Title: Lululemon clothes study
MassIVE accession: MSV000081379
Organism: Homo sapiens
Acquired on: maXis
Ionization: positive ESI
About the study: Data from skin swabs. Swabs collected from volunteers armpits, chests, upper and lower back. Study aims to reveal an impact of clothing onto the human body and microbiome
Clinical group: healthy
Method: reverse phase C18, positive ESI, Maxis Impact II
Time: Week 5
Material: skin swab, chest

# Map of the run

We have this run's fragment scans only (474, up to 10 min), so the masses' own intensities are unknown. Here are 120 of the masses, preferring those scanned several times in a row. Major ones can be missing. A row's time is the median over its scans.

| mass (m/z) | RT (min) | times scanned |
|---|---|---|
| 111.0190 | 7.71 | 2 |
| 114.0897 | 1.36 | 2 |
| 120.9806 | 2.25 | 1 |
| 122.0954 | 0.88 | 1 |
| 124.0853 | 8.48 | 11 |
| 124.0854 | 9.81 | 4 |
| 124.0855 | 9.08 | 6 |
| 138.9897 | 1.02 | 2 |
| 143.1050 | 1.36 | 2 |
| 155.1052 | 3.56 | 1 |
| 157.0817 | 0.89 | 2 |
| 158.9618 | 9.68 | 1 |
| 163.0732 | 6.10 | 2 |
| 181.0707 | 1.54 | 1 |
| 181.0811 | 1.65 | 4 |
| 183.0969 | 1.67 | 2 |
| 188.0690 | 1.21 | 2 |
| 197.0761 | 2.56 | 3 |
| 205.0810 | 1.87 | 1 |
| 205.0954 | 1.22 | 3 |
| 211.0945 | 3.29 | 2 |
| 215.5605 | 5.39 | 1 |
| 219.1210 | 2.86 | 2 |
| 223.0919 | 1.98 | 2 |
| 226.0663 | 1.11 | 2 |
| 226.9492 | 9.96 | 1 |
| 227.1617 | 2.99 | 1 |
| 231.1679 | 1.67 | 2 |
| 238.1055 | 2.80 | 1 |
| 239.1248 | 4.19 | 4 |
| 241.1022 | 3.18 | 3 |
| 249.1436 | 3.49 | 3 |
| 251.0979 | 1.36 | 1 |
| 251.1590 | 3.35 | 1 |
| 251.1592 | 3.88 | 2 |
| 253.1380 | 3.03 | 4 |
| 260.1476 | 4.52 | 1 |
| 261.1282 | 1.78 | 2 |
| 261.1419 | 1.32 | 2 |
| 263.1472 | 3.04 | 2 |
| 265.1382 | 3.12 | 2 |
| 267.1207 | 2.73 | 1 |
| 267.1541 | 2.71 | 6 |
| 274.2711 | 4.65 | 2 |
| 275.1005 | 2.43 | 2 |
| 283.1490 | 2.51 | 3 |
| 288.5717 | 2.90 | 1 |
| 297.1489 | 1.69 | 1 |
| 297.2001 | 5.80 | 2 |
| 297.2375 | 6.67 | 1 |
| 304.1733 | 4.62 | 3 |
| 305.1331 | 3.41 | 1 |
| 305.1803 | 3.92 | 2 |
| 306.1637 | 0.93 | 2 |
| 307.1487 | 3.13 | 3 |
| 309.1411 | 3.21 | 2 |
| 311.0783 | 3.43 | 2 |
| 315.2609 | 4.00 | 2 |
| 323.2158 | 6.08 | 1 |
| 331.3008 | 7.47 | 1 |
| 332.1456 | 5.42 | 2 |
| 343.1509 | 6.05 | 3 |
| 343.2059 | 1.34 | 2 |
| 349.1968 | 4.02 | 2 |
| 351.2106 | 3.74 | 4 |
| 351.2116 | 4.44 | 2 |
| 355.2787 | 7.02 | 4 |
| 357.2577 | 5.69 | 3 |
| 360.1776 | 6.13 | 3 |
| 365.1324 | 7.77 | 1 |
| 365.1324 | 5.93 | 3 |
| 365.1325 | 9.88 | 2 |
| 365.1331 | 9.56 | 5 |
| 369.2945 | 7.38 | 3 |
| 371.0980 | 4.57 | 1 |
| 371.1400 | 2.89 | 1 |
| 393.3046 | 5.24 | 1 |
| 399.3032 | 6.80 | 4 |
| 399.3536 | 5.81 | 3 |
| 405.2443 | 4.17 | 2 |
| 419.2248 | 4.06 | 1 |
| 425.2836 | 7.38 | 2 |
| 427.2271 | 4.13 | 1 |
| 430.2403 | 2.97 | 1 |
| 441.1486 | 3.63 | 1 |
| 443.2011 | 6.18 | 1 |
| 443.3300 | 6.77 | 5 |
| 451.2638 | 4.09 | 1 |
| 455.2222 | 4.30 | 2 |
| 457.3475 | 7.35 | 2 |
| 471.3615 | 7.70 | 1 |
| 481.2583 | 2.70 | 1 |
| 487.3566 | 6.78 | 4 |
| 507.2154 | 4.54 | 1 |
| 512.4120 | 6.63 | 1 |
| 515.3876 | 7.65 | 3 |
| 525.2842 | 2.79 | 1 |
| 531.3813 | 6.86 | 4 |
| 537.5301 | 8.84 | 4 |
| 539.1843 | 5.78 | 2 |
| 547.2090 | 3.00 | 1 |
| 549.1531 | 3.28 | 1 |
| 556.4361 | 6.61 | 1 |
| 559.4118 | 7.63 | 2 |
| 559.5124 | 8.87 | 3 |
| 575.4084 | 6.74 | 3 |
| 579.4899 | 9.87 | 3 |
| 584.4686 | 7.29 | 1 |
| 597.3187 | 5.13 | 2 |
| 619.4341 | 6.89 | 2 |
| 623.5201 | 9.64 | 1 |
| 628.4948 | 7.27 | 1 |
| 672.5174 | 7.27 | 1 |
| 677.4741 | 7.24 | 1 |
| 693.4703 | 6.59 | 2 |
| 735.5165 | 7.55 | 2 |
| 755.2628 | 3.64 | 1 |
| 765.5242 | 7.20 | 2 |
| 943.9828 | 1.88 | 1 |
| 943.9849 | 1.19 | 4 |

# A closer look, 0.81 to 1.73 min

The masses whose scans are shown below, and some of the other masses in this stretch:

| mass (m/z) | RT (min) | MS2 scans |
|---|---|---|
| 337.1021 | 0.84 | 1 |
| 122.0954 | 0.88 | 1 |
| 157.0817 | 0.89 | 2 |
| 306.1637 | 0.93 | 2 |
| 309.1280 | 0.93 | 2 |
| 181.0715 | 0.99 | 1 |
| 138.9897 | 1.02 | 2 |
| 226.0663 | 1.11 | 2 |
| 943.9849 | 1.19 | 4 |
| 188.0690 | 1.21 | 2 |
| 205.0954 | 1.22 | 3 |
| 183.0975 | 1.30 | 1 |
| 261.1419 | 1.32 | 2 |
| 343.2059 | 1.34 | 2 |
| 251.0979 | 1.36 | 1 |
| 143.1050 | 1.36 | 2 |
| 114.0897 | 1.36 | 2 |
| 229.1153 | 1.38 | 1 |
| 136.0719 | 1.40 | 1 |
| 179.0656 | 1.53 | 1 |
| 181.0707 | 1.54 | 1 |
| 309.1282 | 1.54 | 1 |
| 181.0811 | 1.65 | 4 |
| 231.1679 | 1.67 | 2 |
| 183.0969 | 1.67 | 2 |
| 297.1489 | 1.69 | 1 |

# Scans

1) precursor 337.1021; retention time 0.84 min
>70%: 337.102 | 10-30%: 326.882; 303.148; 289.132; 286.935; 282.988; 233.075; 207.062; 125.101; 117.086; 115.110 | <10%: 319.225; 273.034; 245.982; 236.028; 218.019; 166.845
Ion formula C18H18NaO5+; adduct and structure open. This ion alone may not settle the call.

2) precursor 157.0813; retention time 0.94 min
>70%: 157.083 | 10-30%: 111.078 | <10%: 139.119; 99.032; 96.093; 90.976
Best ion formula, uncertain: C6H14NaO3+. This scan alone may not settle the call.

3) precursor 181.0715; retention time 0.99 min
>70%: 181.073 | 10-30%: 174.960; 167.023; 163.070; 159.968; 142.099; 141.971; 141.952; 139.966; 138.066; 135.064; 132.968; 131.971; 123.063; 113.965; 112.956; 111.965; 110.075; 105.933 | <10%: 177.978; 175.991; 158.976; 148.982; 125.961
Ion formula C7H9N4O2+; adduct and structure open. This scan alone may not settle the call. Much of the strong signal is not assigned to this ion.

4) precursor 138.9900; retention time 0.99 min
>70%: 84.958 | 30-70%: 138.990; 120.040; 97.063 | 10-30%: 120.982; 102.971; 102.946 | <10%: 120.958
Likely calcium adduct ion: CaCH7O5+. (p = 0.79)

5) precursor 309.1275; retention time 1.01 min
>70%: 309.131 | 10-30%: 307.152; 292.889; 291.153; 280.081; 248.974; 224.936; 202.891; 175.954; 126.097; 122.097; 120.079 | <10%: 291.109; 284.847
Best ion formula, uncertain: C14H22NaO6+. This ion alone may not settle the call. Much of the strong signal is not assigned to this ion.

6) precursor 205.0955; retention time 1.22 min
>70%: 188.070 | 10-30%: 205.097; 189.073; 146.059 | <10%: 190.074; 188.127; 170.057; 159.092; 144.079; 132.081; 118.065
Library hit: Tryptophan; C11H12N2O2; [M+H]+; NC(Cc1c[nH]c2ccccc12)C(=O)O. The isomer O=C(O)CNCc1c[nH]c2ccccc12 fits about as well. Class: Indoles and derivatives.

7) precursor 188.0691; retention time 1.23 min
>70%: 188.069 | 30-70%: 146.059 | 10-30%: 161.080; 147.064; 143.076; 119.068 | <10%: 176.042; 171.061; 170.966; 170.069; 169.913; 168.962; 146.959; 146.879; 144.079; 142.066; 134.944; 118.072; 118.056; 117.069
Comes out with scan 6, and together they fit one molecule, C11H12N2O2, as [M+H]+ there and [M+H-NH3]+ here. So this ion is probably C11H10NO2+.

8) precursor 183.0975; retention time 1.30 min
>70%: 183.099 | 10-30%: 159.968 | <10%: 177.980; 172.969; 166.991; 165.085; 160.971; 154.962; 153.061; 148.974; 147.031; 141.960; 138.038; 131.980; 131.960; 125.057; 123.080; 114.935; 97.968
Reads as inorganic or metal-containing ion. This scan alone may not settle the call. (p = 0.78)

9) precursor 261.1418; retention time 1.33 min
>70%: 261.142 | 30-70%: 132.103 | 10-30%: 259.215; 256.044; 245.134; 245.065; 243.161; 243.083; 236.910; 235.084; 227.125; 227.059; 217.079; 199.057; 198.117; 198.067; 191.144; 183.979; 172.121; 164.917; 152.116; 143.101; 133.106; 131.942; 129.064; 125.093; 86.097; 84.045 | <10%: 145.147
Best ion formula, uncertain: C11H21N2O5+. This scan alone may not settle the call.

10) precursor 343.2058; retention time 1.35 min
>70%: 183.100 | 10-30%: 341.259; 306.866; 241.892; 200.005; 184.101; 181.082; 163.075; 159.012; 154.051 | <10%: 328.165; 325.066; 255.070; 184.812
Best ion formula, uncertain: C16H32NaO6+. This scan alone may not settle the call. (p = 0.88)

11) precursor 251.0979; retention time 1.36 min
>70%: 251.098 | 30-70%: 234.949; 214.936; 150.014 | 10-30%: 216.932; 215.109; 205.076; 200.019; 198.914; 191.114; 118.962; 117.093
Best ion formula, uncertain: C10H16N2NaO4+. This ion alone may not settle the call. Much of the strong signal is not assigned to this ion.

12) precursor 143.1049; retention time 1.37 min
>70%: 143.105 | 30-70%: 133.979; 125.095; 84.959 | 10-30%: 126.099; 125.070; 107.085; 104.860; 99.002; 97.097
Ion formula C8H15O2+; adduct and structure open. This scan alone may not settle the call.

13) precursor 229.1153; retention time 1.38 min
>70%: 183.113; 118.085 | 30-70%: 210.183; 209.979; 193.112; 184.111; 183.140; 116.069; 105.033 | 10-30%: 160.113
Likely formula C10H16N2O4 ([M+H]+, ion C10H17N2O4+). This scan alone may not settle the call. (p = 0.80).
Candidates for C10H16N2O4 [M+H]+, with the chance of each: Pyroglutamylvaline, CC(C)C(NC(=O)C1CCC(=O)N1)C(=O)O, p=31% | other, p=69%

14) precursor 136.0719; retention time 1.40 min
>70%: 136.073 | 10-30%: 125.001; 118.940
Best ion formula, uncertain: C3H10N3O3+. This scan alone may not settle the call.

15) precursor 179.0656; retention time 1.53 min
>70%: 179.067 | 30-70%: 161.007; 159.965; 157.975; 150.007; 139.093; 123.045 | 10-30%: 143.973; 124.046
Best ion formula, uncertain: C8H12NaO3+. This ion alone may not settle the call. Much of the strong signal is not assigned to this ion.

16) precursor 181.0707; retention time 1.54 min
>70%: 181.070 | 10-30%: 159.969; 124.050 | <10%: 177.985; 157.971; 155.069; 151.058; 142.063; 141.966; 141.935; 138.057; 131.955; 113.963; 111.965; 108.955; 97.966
[M+H]+ of C7H8N4O2; a weak lead is Theophylline, Cn1c(=O)c2[nH]cnc2n(C)c1=O or something close to it.

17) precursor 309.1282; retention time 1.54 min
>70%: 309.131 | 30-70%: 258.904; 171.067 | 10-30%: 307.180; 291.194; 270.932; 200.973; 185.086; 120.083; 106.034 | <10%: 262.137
Best ion formula, uncertain: C14H22NaO6+. This ion alone may not settle the call. Much of the strong signal is not assigned to this ion.

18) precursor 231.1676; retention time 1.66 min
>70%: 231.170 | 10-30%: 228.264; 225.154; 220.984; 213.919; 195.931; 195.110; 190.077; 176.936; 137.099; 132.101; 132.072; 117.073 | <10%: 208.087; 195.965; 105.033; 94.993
Best ion formula, uncertain: C11H23N2O3+. This scan alone may not settle the call.

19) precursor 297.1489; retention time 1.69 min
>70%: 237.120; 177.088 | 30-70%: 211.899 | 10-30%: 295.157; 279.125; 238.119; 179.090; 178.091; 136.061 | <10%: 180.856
Best ion formula, uncertain: C19H21O3+. Much of the strong signal is not assigned to this ion.

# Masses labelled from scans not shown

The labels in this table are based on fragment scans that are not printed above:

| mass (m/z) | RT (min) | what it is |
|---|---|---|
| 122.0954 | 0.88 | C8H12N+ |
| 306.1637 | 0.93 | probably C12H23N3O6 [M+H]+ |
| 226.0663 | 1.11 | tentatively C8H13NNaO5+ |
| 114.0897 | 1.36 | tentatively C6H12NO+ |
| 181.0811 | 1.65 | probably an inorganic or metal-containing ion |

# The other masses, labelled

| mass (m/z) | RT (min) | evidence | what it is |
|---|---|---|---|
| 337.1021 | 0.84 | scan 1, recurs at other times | probably C18H18NaO5+ (perhaps background, or a peak's tail) |
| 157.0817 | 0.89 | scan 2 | tentatively C6H14NaO3+ |
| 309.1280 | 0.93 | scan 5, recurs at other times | tentatively C14H22NaO6+ (the spectrum may be mixed) (perhaps background, or a peak's tail) |
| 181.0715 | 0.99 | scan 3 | probably C7H9N4O2+ (the spectrum may be mixed) |
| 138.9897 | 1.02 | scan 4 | probably a calcium adduct ion |
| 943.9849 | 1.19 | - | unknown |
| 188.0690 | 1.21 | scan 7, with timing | probably [M+H-NH3]+ of the molecule that gives 205.0954 (putatively Tryptophan or an isomer) |
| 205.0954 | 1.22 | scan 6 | putatively Tryptophan or an isomer, C11H12N2O2 [M+H]+ |
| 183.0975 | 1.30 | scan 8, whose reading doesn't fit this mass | unknown |
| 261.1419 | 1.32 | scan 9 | tentatively C11H21N2O5+ |
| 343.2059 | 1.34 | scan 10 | tentatively C16H32NaO6+ |
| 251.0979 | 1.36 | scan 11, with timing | probably [M+Na]+ of the molecule that gives 229.1153 (C10H16N2O4) |
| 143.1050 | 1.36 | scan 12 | probably C8H15O2+ |
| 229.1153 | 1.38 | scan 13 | probably C10H16N2O4 [M+H]+ |
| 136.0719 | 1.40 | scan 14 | tentatively C3H10N3O3+ |
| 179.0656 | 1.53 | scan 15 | tentatively C8H12NaO3+ (the spectrum may be mixed) |
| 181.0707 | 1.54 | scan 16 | tentatively Theophylline or an isomer, C7H8N4O2 [M+H]+ |
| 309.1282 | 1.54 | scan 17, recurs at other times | tentatively C14H22NaO6+ (the spectrum may be mixed) (perhaps background, or a peak's tail) |
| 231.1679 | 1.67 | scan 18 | tentatively C11H23N2O3+ |
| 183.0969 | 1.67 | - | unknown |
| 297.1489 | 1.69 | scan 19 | tentatively C19H21O3+ (the spectrum may be mixed) |

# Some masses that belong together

- At 1.22 min, 2 masses probably come from one molecule, putatively Tryptophan or an isomer (C11H12N2O2): 205.0954 [M+H]+ and 188.0690 [M+H-NH3]+.
- At 1.38 min, 2 masses probably come from one molecule, C10H16N2O4: 229.1153 [M+H]+ and 251.0979 [M+Na]+.